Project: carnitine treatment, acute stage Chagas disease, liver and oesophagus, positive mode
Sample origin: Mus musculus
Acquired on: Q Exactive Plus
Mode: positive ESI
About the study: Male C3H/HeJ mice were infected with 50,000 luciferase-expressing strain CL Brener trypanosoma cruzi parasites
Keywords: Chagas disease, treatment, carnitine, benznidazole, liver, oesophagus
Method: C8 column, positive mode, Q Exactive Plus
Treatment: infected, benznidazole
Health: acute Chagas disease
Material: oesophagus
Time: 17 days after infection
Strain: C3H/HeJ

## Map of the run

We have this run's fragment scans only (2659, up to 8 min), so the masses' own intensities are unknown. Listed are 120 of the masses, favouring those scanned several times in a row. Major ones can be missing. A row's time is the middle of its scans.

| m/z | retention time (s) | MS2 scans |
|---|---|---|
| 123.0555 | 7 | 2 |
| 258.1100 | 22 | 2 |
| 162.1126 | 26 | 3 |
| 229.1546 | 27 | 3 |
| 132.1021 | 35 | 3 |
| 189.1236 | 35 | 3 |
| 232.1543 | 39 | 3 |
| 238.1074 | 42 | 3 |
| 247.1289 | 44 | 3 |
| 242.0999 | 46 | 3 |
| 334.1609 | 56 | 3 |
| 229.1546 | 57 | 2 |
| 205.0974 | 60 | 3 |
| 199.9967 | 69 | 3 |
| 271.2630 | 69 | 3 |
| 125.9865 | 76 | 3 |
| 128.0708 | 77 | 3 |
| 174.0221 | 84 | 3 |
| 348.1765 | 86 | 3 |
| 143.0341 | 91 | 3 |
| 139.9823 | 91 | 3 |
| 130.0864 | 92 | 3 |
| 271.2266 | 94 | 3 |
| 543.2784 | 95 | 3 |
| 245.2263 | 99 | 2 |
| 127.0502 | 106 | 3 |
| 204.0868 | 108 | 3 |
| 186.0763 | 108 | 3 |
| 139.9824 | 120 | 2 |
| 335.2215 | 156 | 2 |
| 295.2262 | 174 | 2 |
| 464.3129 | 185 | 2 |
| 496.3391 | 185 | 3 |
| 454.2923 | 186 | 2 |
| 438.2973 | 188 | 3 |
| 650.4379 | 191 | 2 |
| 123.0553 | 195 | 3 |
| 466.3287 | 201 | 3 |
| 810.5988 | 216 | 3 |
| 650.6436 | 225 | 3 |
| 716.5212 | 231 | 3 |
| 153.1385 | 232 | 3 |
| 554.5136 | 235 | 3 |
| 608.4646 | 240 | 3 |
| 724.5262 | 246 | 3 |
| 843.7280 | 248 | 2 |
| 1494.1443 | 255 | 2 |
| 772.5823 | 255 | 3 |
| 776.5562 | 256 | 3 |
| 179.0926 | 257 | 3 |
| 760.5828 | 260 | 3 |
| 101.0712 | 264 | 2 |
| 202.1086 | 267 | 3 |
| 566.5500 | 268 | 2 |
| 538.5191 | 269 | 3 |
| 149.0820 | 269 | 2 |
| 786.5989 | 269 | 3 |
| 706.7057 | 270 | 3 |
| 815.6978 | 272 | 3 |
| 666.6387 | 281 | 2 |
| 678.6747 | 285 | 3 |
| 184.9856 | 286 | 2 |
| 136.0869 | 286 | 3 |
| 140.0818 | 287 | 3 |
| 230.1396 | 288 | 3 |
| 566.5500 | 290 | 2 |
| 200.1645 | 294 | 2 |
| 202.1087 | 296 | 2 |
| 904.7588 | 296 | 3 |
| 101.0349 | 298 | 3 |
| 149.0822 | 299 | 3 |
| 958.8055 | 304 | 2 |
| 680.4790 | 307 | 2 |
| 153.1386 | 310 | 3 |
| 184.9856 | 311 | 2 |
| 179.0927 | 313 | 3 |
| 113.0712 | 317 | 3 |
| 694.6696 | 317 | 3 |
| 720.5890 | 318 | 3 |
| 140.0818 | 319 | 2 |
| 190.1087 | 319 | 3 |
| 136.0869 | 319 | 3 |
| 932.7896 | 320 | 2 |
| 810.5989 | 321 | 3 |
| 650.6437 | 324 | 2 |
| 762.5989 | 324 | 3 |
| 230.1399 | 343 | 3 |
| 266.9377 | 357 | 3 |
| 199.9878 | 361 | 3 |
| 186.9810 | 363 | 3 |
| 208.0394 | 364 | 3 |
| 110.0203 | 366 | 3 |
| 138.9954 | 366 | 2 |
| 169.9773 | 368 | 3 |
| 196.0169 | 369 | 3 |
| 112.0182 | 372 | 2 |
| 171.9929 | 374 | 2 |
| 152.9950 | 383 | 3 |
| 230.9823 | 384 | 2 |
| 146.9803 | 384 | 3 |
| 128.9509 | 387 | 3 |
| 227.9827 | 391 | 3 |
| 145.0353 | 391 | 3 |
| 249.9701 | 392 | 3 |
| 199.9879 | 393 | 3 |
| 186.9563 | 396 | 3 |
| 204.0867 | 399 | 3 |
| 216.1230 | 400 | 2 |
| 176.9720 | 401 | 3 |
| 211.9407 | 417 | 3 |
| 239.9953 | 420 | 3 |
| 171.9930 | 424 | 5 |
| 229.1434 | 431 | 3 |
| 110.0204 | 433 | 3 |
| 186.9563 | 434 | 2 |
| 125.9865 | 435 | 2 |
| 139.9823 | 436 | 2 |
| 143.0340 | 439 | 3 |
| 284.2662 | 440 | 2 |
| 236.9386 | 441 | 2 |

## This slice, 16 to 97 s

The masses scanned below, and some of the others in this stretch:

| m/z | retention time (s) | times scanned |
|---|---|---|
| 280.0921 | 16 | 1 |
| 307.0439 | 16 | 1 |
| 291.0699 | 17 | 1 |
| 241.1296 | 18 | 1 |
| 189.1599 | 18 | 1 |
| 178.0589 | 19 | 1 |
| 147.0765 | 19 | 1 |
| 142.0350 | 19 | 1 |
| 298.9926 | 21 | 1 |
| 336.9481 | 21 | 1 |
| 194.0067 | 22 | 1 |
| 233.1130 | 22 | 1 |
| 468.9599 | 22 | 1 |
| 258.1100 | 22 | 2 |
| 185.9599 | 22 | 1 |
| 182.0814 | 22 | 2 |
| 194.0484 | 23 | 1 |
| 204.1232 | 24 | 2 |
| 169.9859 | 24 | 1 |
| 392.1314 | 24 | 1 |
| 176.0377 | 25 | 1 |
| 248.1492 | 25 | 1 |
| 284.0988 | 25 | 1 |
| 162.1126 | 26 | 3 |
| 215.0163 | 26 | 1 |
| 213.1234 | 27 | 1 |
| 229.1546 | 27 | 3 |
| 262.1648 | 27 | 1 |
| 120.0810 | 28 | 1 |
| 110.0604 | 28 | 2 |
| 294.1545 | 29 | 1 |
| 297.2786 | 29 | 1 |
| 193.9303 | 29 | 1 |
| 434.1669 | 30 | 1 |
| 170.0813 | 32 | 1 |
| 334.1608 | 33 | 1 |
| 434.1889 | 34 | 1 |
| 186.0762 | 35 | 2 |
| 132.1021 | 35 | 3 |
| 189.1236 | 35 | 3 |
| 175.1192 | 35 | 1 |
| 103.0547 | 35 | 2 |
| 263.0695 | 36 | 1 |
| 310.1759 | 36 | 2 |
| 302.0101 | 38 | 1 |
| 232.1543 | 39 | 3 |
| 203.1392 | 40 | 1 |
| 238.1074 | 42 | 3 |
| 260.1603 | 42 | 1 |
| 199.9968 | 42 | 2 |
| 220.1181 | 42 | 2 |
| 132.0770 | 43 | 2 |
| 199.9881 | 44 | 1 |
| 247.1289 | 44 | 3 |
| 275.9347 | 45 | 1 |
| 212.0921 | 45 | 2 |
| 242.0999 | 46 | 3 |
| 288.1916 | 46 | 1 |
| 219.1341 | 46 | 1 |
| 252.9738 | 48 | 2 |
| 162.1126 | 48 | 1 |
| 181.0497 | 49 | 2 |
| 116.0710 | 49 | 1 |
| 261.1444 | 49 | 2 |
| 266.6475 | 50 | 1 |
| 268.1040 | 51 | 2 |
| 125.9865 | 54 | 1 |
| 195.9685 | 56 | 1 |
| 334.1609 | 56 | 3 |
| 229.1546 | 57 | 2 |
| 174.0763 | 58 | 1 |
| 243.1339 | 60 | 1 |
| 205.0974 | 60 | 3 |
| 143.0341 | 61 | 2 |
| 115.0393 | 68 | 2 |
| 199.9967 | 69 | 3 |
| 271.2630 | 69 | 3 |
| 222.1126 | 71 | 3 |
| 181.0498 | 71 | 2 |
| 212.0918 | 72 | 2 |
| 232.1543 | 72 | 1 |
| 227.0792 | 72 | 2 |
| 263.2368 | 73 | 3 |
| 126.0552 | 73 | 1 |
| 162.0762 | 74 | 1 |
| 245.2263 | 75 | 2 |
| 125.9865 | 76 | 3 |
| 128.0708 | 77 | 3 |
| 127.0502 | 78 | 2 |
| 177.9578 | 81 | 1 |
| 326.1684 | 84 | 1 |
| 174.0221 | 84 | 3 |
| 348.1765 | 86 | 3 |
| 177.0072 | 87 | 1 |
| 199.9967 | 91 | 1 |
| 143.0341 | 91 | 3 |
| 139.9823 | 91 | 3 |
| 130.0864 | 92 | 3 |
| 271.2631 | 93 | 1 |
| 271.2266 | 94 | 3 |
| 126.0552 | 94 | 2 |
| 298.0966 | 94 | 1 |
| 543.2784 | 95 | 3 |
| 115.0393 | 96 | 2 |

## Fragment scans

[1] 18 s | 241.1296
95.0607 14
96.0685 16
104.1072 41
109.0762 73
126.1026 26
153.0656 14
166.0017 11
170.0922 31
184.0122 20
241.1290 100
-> Formula C10H16N4O3, ion [M+H]+. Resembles Anserine (Cn1cncc1CC(NC(=O)CCN)C(=O)O) but not peak for peak; possibly an isomer.
Peak assignments:
241.1290 = precursor
170.0922 = C7H12N3O2+ loss of C3H5NO
153.0656 = C7H9N2O2+ loss of C3H8N2O
126.1026 = C6H12N3+ loss of C4H5NO3
109.0762 = C6H9N2+ loss of C4H8N2O3
95.0607 = C5H7N2+ loss of C5H10N2O3

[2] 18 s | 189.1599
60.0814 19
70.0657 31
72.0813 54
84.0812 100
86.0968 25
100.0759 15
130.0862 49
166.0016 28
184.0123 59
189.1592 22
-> Composition C9H21N2O2+; not identified further. Estimated probability 1.00.
Peak assignments:
189.1592 = precursor
130.0862 = C6H12NO2+ loss of C3H9N
100.0759 = C5H10NO+ loss of C4H11NO
86.0968 = C5H12N+ loss of C4H9NO2
84.0812 = C5H10N+ loss of C4H11NO2
72.0813 = C4H10N+ loss of C5H11NO2
70.0657 = C4H8N+ loss of C5H13NO2
60.0814 = C3H10N+ loss of C6H11NO2

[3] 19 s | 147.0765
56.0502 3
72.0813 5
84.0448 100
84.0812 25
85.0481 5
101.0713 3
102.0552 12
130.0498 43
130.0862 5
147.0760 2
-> Level 2: Glutamine | C5H10N2O3 | [M+H]+ | N=C(O)CCC(N)C(=O)O.
Peak assignments:
147.0760 = precursor
130.0498 = C5H8NO3+ loss of NH3
102.0552 = C4H8NO2+ loss of CH3NO
101.0713 = C4H9N2O+ loss of CH2O2
84.0448 = C4H6NO+ loss of CH5NO2
56.0502 = C3H6N+ loss of C2H5NO3

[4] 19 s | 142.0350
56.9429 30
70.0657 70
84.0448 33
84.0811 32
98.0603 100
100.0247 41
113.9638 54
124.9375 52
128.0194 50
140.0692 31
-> Neutral losses: C2H2O to 100.0247. No formula scored well. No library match.

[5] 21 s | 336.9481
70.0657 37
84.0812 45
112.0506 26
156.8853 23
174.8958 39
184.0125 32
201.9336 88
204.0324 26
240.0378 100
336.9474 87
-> Neutral losses: C6H10O5 to 174.8958, C6H12O6 to 156.8853. By mass alone: 112.0506 C4H6N3O+, 84.0812 C5H10N+, 70.0657 C4H8N+. Possible markers: 84.0812 (lysine or pipecolate immonium), 70.0657 (proline immonium). No formula scored well. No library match.

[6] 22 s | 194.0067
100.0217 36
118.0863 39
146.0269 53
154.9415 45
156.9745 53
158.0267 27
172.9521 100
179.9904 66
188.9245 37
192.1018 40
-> No formula scored well. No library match.

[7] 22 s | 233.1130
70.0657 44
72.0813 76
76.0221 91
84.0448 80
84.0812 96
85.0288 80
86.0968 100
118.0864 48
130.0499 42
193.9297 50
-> Composition C9H17N2O5+; not identified further. Estimated probability 0.90.
Peak assignments:
130.0499 = C5H8NO3+ loss of C4H9NO2
118.0864 = C5H12NO2+ loss of C4H5NO3
86.0968 = C5H12N+ loss of C4H5NO5
85.0288 = C4H5O2+ loss of C5H12N2O3
84.0812 = C5H10N+ loss of C4H7NO5
84.0448 = C4H6NO+ loss of C5H11NO4
72.0813 = C4H10N+ loss of C5H7NO5
70.0657 = C4H8N+ loss of C5H9NO5

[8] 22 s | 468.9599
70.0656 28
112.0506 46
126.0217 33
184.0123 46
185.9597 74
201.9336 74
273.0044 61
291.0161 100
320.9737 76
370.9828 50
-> By mass alone: 112.0506 C4H6N3O+, 70.0656 C4H8N+. Possible markers: 70.0656 (proline immonium). No formula scored well. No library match.

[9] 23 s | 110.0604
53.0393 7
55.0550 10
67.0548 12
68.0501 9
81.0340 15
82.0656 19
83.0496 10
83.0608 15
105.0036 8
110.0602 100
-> Composition C6H8NO+; not identified further. Estimated probability 1.00.
Peak assignments:
110.0602 = precursor
83.0496 = C5H7O+ loss of HCN
82.0656 = C5H8N+ loss of CO
81.0340 = C5H5O+ loss of CH3N
68.0501 = C4H6N+ loss of C2H2O
67.0548 = C5H7+ loss of HNCO
55.0550 = C4H7+ loss of C2HNO
53.0393 = C4H5+ loss of C2H3NO

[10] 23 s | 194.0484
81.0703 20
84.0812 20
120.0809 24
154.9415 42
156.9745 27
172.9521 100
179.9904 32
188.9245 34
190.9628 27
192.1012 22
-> Tentative composition C6H12NO4S+. This ion alone may not settle the call. Much of the strong signal is not assigned to this ion.

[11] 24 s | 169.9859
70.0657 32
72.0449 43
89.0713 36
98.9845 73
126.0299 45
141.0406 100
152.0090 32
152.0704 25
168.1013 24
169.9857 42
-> No formula scored well. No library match.

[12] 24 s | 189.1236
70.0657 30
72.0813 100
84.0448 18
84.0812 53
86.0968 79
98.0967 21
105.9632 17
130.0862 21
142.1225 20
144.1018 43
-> Tentative composition C8H17N2O3+. Estimated probability 0.88.
Chance of each structure for C8H16N2O3 [M+H]+:
Gly-Ile, CCC(C)C(NC(=O)CN)C(=O)O: 10%
none of these: 90%
Peak assignments:
144.1018 = C7H14NO2+ loss of CH3NO
130.0862 = C6H12NO2+ loss of C2H5NO
98.0967 = C6H12N+ loss of C2H5NO3
86.0968 = C5H12N+ loss of C3H5NO3
84.0812 = C5H10N+ loss of C3H7NO3
84.0448 = C4H6NO+ loss of C4H11NO2
72.0813 = C4H10N+ loss of C4H7NO3
70.0657 = C4H8N+ loss of C4H9NO3

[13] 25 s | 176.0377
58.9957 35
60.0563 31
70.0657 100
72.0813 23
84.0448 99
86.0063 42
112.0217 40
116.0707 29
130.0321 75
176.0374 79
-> Composition C6H10NO3S+; not identified further. Estimated probability 0.99.
Peak assignments:
176.0374 = precursor
130.0321 = C5H8NOS+ loss of CH2O2
116.0707 = C5H10NO2+ loss of COS
112.0217 = C5H6NS+ loss of CH2O2 + H2O
86.0063 = C3H4NS+ loss of C3H6O3
84.0448 = C4H6NO+ loss of C2H4O2S
72.0813 = C4H10N+ loss of C2O3S
70.0657 = C4H8N+ loss of C2H2O3S
58.9957 = C2H3S+ loss of C4H7NO3

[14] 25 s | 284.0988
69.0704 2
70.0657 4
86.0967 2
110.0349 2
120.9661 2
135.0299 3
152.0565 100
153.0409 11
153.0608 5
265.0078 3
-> C10H13N5O5, seen as [M+H]+. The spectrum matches Guanosine, Nc1nc2c(ncn2C2OC(CO)C(O)C2O)c(=O)[nH]1 (MSI level 2). Ambiguous: 9-pentofuranosyl-9H-purin-6-amine 1-oxide (N=c1c2ncn(C3OC(CO)C(O)C3O)c2ncn1O) fits too.
Peak assignments:
153.0409 = C5H5N4O2+ loss of C5H9NO3
152.0565 = C5H6N5O+ loss of C5H8O4
110.0349 = C4H4N3O+ loss of C6H10N2O4

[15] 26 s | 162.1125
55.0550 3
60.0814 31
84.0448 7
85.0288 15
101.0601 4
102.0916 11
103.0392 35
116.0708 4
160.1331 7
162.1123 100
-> Composition C7H16NO3+; not identified further. Estimated probability 1.00.
Peak assignments:
162.1123 = precursor
116.0708 = C5H10NO2+ loss of C2H6O
103.0392 = C4H7O3+ loss of C3H9N
102.0916 = C5H12NO+ loss of C2H4O2
101.0601 = C5H9O2+ loss of C2H7NO
85.0288 = C4H5O2+
84.0448 = C4H6NO+
60.0814 = C3H10N+ loss of C4H6O3
55.0550 = C4H7+ loss of C3H9NO3

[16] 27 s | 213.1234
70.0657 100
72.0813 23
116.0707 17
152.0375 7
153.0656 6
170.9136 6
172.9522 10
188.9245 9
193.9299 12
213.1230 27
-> Tentative composition C10H17N2O3+. Estimated probability 0.80.
Peak assignments:
213.1230 = precursor
153.0656 = C7H9N2O2+ loss of C3H8O
116.0707 = C5H10NO2+ loss of C5H7NO
72.0813 = C4H10N+ loss of C6H7NO3
70.0657 = C4H8N+ loss of C6H9NO3

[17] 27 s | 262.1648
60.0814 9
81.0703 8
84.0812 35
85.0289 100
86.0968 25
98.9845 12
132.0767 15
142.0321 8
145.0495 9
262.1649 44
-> acylcarnitine; CAR 5:0;O; C12H23NO5; [M+H]+.
Peak assignments:
262.1649 = precursor
145.0495 = C6H9O4+ loss of C6H15NO
86.0968 = C5H12N+ loss of C7H12O5
85.0289 = C4H5O2+ loss of C8H19NO3
84.0812 = C5H10N+ loss of C7H14O5
81.0703 = C6H9+ loss of C6H15NO5
60.0814 = C3H10N+

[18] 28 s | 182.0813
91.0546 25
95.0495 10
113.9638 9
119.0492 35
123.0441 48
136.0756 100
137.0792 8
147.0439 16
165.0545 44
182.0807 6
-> Composition C9H12NO3+; not identified further. Estimated probability 1.00. Class: Carboxylic acids and derivatives.
Peak assignments:
182.0807 = precursor
165.0545 = C9H9O3+ loss of NH3
147.0439 = C9H7O2+ loss of H2O + NH3
136.0756 = C8H10NO+ loss of CH2O2
123.0441 = C7H7O2+ loss of C2H5NO
119.0492 = C8H7O+ loss of CH5NO2
95.0495 = C6H7O+ loss of C3H5NO2
91.0546 = C7H7+ loss of C2H5NO3

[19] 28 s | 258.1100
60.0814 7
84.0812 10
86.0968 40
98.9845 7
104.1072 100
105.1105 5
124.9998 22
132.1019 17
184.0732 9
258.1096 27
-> Level 2: Glycero-3-phosphocholine | C8H20NO6P | [M+H]+ | C[N+](C)(C)CCOP(=O)([O-])OCC(O)CO Stereochemistry is not determined.
Peak assignments:
258.1096 = precursor
184.0732 = C5H15NO4P+ loss of C3H6O2
124.9998 = C2H6O4P+ loss of C6H15NO2
104.1072 = C5H14NO+ loss of C3H7O5P
98.9845 = H4O4P+ loss of C8H17NO2
86.0968 = C5H12N+ loss of C3H9O6P
60.0814 = C3H10N+ loss of C5H11O6P

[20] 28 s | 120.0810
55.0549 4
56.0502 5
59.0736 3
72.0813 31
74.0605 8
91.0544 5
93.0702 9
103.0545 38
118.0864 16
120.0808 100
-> Composition C8H10N+; not identified further. Estimated probability 0.96.
Peak assignments:
120.0808 = precursor
103.0545 = C8H7+ loss of NH3
93.0702 = C7H9+ loss of HCN
91.0544 = C7H7+ loss of CH3N
56.0502 = C3H6N+ loss of C5H4
55.0549 = C4H7+ loss of C4H3N

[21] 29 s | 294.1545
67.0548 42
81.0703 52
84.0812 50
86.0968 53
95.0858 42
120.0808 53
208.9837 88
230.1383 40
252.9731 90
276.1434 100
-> Tentative composition C12H24NO7+. Estimated probability 0.50.
Peak assignments:
230.1383 = C11H20NO4+ loss of CH2O2 + H2O
120.0808 = C8H10N+
95.0858 = C7H11+ loss of C5H13NO7
86.0968 = C5H12N+
84.0812 = C5H10N+
81.0703 = C6H9+
67.0548 = C5H7+

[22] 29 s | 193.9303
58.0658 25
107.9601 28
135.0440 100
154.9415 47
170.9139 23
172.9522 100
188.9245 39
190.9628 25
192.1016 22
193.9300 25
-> No formula scored well. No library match.

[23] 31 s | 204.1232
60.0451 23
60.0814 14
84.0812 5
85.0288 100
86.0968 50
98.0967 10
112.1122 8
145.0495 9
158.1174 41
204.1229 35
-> Composition C9H18NO4+; not identified further. Estimated probability 1.00.
Peak assignments:
204.1229 = precursor
158.1174 = C8H16NO2+ loss of CH2O2
145.0495 = C6H9O4+ loss of C3H9N
112.1122 = C7H14N+ loss of C2H4O4
98.0967 = C6H12N+ loss of C3H6O4
86.0968 = C5H12N+ loss of C4H6O4
85.0288 = C4H5O2+ loss of C5H13NO2
84.0812 = C5H10N+ loss of C4H8O4
60.0814 = C3H10N+ loss of C6H8O4
60.0451 = C2H6NO+ loss of C7H12O3

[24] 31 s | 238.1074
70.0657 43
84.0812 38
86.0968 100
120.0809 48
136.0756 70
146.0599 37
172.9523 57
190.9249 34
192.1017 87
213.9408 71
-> C12H16NO4+; most likely C12H15NO4 as [M+H]+. No structure assigned. Estimated probability 0.91.
Chance of each structure for C12H15NO4 [M+H]+:
3-(4-hydroxyphenyl)-2-(propanoylamino)propanoic acid, CCC(=O)NC(Cc1ccc(O)cc1)C(=O)O: 18%
none of these: 82%
Peak assignments:
192.1017 = C11H14NO2+ loss of CH2O2
146.0599 = C9H8NO+ loss of C3H8O3
136.0756 = C8H10NO+ loss of C4H6O3
120.0809 = C8H10N+ loss of C4H6O4
86.0968 = C5H12N+ loss of C7H4O4
84.0812 = C5H10N+ loss of C7H6O4
70.0657 = C4H8N+ loss of C8H8O4

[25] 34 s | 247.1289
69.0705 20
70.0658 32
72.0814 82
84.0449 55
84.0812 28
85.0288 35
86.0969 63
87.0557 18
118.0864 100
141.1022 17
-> C10H19N2O5+; most likely C10H18N2O5 as [M+H]+. No structure assigned. Estimated probability 0.98. Class: Carboxylic acids and derivatives.
Chance of each structure for C10H18N2O5 [M+H]+:
gamma-glutamylvaline, CC(C)C(NC(=O)CCC(N)C(=O)O)C(=O)O: 25%
2-amino-5-[[(1S)-1-carboxybutyl]amino]-5-oxopentanoic acid, CCCC(NC(=O)CCC(N)C(=O)O)C(=O)O: 5%
H-glu-val-oh, CC(C)C(NC(=O)C(N)CCC(=O)O)C(=O)O: 5%
none of these: 65%
Peak assignments:
141.1022 = C7H13N2O+ loss of C3H6O4
118.0864 = C5H12NO2+ loss of C5H7NO3
87.0557 = C3H7N2O+ loss of C7H12O4
86.0969 = C5H12N+ loss of C5H7NO5
85.0288 = C4H5O2+ loss of C6H14N2O3
84.0812 = C5H10N+ loss of C5H9NO5
84.0449 = C4H6NO+ loss of C6H13NO4
72.0814 = C4H10N+ loss of C6H9NO5
70.0658 = C4H8N+ loss of C6H11NO5
69.0705 = C5H9+ loss of C5H10N2O5

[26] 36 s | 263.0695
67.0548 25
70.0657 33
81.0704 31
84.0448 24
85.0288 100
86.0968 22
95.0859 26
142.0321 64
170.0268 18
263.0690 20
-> Tentative composition C9H15N2O5S+. The call may need more than this one scan. Estimated probability 0.78.
Chance of each structure for C9H16N2O6S [M+H-H2O]+:
O=C(O)CCC(O)NC(CS)C(=O)NCC(=O)O (in silico): 11%
none of these: 89%
Peak assignments:
263.0690 = precursor
170.0268 = C7H8NO2S+ loss of C2H7NO3
142.0321 = C6H8NOS+ loss of C3H7NO4
95.0859 = C7H11+ loss of C2H4N2O5S
86.0968 = C5H12N+ loss of C4H3NO5S
85.0288 = C4H5O2+ loss of C5H10N2O3S
84.0448 = C4H6NO+ loss of C5H9NO4S
81.0704 = C6H9+ loss of C3H6N2O5S
70.0657 = C4H8N+ loss of C5H7NO5S
67.0548 = C5H7+ loss of C4H8N2O5S

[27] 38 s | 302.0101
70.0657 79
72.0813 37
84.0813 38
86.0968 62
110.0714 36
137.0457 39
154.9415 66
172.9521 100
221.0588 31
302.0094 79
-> By mass alone: 86.0968 C5H12N+, 84.0813 C5H10N+, 72.0813 C4H10N+, 70.0657 C4H8N+. Possible markers: 86.0968 (leucine or isoleucine immonium), 84.0813 (lysine or pipecolate immonium), 70.0657 (proline immonium). No formula scored well. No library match.

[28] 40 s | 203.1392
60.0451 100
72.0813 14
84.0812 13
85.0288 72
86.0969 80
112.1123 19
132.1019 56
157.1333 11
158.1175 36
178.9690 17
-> Composition C9H19N2O3+; not identified further. Estimated probability 0.96.
Peak assignments:
158.1175 = C8H16NO2+ loss of CH3NO
157.1333 = C8H17N2O+ loss of CH2O2
132.1019 = C6H14NO2+ loss of C3H5NO
112.1123 = C7H14N+ loss of C2H5NO3
86.0969 = C5H12N+ loss of C4H7NO3
85.0288 = C4H5O2+ loss of C5H14N2O
84.0812 = C5H10N+ loss of C4H9NO3
72.0813 = C4H10N+ loss of C5H9NO3
60.0451 = C2H6NO+ loss of C7H13NO2

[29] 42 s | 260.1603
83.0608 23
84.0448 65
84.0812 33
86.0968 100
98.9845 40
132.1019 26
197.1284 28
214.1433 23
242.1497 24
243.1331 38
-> C11H22N3O4+; most likely C11H21N3O4 as [M+H]+. No structure assigned. Estimated probability 0.99.
Peak assignments:
242.1497 = C11H20N3O3+ loss of H2O
197.1284 = C10H17N2O2+ loss of CH5NO2
132.1019 = C6H14NO2+ loss of C5H8N2O2
86.0968 = C5H12N+ loss of C6H10N2O4
84.0812 = C5H10N+ loss of C6H12N2O4
84.0448 = C4H6NO+ loss of C7H16N2O3
83.0608 = C4H7N2+ loss of C7H15NO4

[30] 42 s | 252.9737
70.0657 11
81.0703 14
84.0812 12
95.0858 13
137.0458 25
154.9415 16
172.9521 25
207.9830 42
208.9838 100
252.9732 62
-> Neutral losses: CO2 to 208.9838. No formula scored well. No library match.

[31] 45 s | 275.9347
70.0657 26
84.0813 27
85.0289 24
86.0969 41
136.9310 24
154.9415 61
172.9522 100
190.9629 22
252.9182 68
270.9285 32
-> By mass alone: 70.0657 C4H8N+. Possible markers: 70.0657 (proline immonium). No formula scored well. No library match.

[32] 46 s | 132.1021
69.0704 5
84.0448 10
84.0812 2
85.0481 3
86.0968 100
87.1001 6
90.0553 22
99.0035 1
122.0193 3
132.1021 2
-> C6H14NO2+; most likely C6H13NO2 as [M+H]+. No structure assigned. Estimated probability 0.99.
Chance of each structure for C6H13NO2 [M+H]+:
Leucine, CC(C)CC(N)C(=O)O: 23%
Isoleucine, CCC(C)C(N)C(=O)O: 5%
none of these: 72%
Peak assignments:
132.1021 = precursor
90.0553 = C3H8NO2+ loss of C3H6
86.0968 = C5H12N+ loss of CH2O2
84.0448 = C4H6NO+
69.0704 = C5H9+ loss of CH5NO2

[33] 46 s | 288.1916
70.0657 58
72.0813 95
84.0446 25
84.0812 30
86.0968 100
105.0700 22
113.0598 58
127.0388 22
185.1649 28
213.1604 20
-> C13H26N3O4+; most likely C13H25N3O4 as [M+H]+. No structure assigned. Estimated probability 0.89.
Peak assignments:
213.1604 = C11H21N2O2+ loss of C2H5NO2
185.1649 = C10H21N2O+ loss of C3H5NO3
127.0388 = C6H7O3+ loss of C7H19N3O
113.0598 = C6H9O2+ loss of C7H17N3O2
105.0700 = C8H9+
86.0968 = C5H12N+
84.0812 = C5H10N+
84.0446 = C4H6NO+
72.0813 = C4H10N+
70.0657 = C4H8N+

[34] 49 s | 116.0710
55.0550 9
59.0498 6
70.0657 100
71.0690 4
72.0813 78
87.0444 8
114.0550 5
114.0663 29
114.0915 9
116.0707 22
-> Composition C5H10NO2+; not identified further. Estimated probability 1.00. Class: Carboxylic acids and derivatives.
Peak assignments:
116.0707 = precursor
87.0444 = C4H7O2+ loss of CH3N
72.0813 = C4H10N+ loss of CO2
70.0657 = C4H8N+ loss of CH2O2
59.0498 = C3H7O+ loss of C2H3NO
55.0550 = C4H7+ loss of CH3NO2

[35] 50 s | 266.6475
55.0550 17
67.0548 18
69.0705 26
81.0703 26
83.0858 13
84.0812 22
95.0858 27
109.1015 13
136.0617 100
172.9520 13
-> By mass alone: 55.0550 C4H7+. No formula scored well. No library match.

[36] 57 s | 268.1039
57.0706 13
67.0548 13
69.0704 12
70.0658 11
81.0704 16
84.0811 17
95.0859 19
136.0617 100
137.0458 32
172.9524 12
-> Tentative composition C10H14N5O4+. Estimated probability 0.72.
Chance of each structure for C10H13N5O4 [M+H]+:
Adenosine, Nc1ncnc2c1ncn2C1OC(CO)C(O)C1O: 28%
2-(hydroxymethyl)-5-(2-imino-1H-purin-9-yl)oxolane-3,4-diol, N=c1nc2c(c[nH]1)ncn2C1OC(CO)C(O)C1O: 4%
none of these: 68%
Peak assignments:
137.0458 = C5H5N4O+ loss of C5H9NO3
136.0617 = C5H6N5+ loss of C5H8O4
95.0859 = C7H11+ loss of C3H3N5O4
84.0811 = C5H10N+ loss of C5H4N4O4
81.0704 = C6H9+ loss of C4H5N5O4
70.0658 = C4H8N+ loss of C6H6N4O4
69.0704 = C5H9+ loss of C5H5N5O4
67.0548 = C5H7+
57.0706 = C4H9+

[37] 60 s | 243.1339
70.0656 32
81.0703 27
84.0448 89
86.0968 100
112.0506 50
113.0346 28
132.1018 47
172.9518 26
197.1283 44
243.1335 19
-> Tentative composition C11H19N2O4+. Estimated probability 0.85.
Chance of each structure for C11H18N2O4 [M+H]+:
Pyroglutamylleucine, CC(C)CC(NC(=O)C1CCC(=O)N1)C(=O)O: 14%
CC=C(NC=O)C(=O)NC(CC(C)C)C(=O)O (in silico): 4%
none of these: 82%
Peak assignments:
243.1335 = precursor
197.1283 = C10H17N2O2+ loss of CH2O2
132.1018 = C6H14NO2+ loss of C5H5NO2
113.0346 = C4H5N2O2+ loss of C7H14O2
86.0968 = C5H12N+ loss of C6H7NO4
84.0448 = C4H6NO+ loss of C7H13NO3
81.0703 = C6H9+ loss of C5H10N2O4
70.0656 = C4H8N+ loss of C7H11NO4

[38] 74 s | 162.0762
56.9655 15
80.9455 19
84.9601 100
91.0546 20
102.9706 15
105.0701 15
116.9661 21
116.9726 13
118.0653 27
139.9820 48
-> Composition C6H12NO4+; not identified further. This scan alone may not settle the call. Much of the strong signal is not assigned to this ion.

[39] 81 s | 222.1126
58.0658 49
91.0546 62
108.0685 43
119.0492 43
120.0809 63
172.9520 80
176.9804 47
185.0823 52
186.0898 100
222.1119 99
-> C12H16NO3+; most likely C12H15NO3 as [M+H]+. No structure assigned. Estimated probability 0.72.
Peak assignments:
222.1119 = precursor
120.0809 = C8H10N+ loss of C4H6O3
119.0492 = C8H7O+ loss of C4H9NO2
91.0546 = C7H7+ loss of C5H9NO3
58.0658 = C3H8N+ loss of C9H8O3

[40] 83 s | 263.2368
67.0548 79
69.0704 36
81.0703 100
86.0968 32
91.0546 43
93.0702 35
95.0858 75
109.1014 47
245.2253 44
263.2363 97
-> By mass alone: 109.1014 C8H13+, 95.0858 C7H11+, 93.0702 C7H9+, 91.0546 C7H7+, 81.0703 C6H9+, 69.0704 C5H9+, 67.0548 C5H7+. Possible markers: 91.0546 (benzyl or tropylium). No formula scored well. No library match.

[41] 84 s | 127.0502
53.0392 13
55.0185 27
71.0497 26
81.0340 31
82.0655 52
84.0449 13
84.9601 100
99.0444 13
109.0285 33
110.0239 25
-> C5H7N2O2+; most likely C5H6N2O2 as [M+H]+. No structure assigned.

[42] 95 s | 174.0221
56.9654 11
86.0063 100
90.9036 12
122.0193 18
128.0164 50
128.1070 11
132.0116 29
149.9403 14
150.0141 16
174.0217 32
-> Tentative composition C6H8NO3S+. Estimated probability 0.53.
Chance of each structure for C6H7NO3S [M+H]+:
CC(=O)C1=NC(C(=O)O)CS1 (in silico): 10%
7-oxo-4-thia-1-azabicyclo[3.2.0]heptane-2-carboxylic acid, O=C(O)C1CSC2CC(=O)N21: 5%
none of these: 85%
Peak assignments:
174.0217 = precursor
132.0116 = C4H6NO2S+ loss of C2H2O
128.0164 = C5H6NOS+ loss of CH2O2
86.0063 = C3H4NS+ loss of C3H4O3

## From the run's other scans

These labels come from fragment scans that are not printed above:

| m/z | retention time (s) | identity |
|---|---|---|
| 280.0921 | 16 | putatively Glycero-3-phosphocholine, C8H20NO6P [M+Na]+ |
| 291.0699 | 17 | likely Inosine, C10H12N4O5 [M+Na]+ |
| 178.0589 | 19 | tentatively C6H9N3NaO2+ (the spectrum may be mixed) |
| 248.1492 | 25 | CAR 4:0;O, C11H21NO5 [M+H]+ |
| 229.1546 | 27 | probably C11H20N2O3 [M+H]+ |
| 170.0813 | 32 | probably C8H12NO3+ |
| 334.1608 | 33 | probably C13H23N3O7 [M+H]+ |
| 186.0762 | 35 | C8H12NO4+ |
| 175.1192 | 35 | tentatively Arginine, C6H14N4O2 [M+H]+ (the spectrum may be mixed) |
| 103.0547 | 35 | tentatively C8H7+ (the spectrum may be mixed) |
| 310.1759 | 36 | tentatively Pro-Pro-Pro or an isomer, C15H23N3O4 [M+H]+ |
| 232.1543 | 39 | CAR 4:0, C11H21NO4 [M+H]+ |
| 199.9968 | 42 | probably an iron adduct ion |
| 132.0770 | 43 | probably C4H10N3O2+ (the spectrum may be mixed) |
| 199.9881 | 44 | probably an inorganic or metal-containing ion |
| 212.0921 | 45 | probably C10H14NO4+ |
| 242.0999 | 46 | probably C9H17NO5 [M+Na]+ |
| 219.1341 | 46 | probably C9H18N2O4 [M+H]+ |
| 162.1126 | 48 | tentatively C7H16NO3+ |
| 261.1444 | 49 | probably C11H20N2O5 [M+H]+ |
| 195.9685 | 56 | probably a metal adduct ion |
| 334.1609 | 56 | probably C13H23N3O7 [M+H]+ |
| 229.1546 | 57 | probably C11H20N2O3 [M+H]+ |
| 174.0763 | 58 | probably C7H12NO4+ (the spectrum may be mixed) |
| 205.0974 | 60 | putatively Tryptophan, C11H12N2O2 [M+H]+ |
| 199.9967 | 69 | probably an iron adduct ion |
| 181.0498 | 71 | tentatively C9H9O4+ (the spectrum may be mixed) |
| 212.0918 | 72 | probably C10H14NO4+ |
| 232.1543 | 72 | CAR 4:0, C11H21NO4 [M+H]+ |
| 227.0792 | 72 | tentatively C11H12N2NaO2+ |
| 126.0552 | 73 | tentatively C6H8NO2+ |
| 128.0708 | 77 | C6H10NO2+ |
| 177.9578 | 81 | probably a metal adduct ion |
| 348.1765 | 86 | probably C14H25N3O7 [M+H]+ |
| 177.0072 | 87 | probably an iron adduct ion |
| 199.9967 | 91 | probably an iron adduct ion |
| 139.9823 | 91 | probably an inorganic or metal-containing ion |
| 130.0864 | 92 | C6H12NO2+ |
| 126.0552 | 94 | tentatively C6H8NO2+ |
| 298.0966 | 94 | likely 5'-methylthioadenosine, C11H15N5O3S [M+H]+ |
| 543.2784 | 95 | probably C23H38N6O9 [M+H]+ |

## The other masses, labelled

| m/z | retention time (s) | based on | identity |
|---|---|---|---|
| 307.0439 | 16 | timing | probably [M+K]+ of the molecule that gives 291.0699 (likely Inosine) |
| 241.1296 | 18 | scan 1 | tentatively Anserine or an isomer, C10H16N4O3 [M+H]+ |
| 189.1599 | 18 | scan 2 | C9H21N2O2+ |
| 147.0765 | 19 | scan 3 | putatively Glutamine, C5H10N2O3 [M+H]+ |
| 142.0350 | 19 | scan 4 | not assigned |
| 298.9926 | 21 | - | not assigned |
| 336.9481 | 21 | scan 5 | not assigned |
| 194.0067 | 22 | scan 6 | not assigned |
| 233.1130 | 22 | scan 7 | C9H17N2O5+ |
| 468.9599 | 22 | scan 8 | not assigned |
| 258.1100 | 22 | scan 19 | putatively Glycero-3-phosphocholine, C8H20NO6P [M+H]+ |
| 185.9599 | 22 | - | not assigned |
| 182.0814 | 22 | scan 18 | C9H12NO3+ |
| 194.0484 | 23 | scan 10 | tentatively C6H12NO4S+ (the spectrum may be mixed) |
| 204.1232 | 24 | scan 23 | C9H18NO4+ |
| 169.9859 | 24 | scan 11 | not assigned |
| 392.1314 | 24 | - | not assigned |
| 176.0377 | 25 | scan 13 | C6H10NO3S+ |
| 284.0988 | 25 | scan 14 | putatively Guanosine or an isomer, C10H13N5O5 [M+H]+ |
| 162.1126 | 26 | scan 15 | C7H16NO3+ |
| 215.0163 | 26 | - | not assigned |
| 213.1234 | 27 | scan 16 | tentatively C10H17N2O3+ |
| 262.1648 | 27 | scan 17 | CAR 5:0;O, C12H23NO5 [M+H]+ |
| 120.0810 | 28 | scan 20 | C8H10N+ |
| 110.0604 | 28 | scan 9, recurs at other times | C6H8NO+ (perhaps background, or a peak's tail) |
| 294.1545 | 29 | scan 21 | tentatively C12H24NO7+ |
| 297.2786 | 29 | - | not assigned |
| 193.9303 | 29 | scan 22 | not assigned |
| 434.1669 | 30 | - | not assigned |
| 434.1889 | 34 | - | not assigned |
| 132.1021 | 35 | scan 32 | probably C6H13NO2 [M+H]+ |
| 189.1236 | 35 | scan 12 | tentatively C8H17N2O3+ |
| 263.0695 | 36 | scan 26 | tentatively C9H15N2O5S+ |
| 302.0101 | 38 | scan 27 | not assigned |
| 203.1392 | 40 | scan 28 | C9H19N2O3+ |
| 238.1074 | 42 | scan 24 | probably C12H15NO4 [M+H]+ |
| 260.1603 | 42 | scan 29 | probably C11H21N3O4 [M+H]+ |
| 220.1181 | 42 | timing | probably [M+H]+ of the molecule that gives 242.0999 (C9H17NO5) |
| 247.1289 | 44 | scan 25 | probably C10H18N2O5 [M+H]+ |
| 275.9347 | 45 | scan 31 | not assigned |
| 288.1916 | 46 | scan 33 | probably C13H25N3O4 [M+H]+ |
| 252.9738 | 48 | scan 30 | not assigned |
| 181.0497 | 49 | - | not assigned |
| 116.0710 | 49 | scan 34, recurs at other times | C5H10NO2+ (perhaps background, or a peak's tail) |
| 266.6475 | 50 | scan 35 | not assigned |
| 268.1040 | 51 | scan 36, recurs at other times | tentatively C10H14N5O4+ (perhaps background, or a peak's tail) |
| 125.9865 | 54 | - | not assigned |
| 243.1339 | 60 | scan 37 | tentatively C11H19N2O4+ |
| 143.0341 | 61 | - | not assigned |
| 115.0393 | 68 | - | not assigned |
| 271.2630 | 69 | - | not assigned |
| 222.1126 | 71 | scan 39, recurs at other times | probably C12H15NO3 [M+H]+ (perhaps background, or a peak's tail) |
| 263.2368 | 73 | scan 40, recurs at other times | not assigned (perhaps background, or a peak's tail) |
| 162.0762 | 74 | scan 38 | probably C6H12NO4+ (the spectrum may be mixed) |
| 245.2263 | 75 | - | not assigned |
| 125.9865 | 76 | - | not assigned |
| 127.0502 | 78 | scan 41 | probably C5H6N2O2 [M+H]+ |
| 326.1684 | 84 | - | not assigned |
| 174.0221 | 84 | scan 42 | tentatively C6H8NO3S+ |
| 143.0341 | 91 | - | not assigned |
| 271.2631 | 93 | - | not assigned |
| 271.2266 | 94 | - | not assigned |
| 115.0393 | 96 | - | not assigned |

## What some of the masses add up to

- At 17 s, 2 masses probably come from one molecule, likely Inosine (C10H12N4O5): 291.0699 [M+Na]+ and 307.0439 [M+K]+.
- At 46 s, 2 masses probably come from one molecule, C9H17NO5: 242.0999 [M+Na]+ and 220.1181 [M+H]+.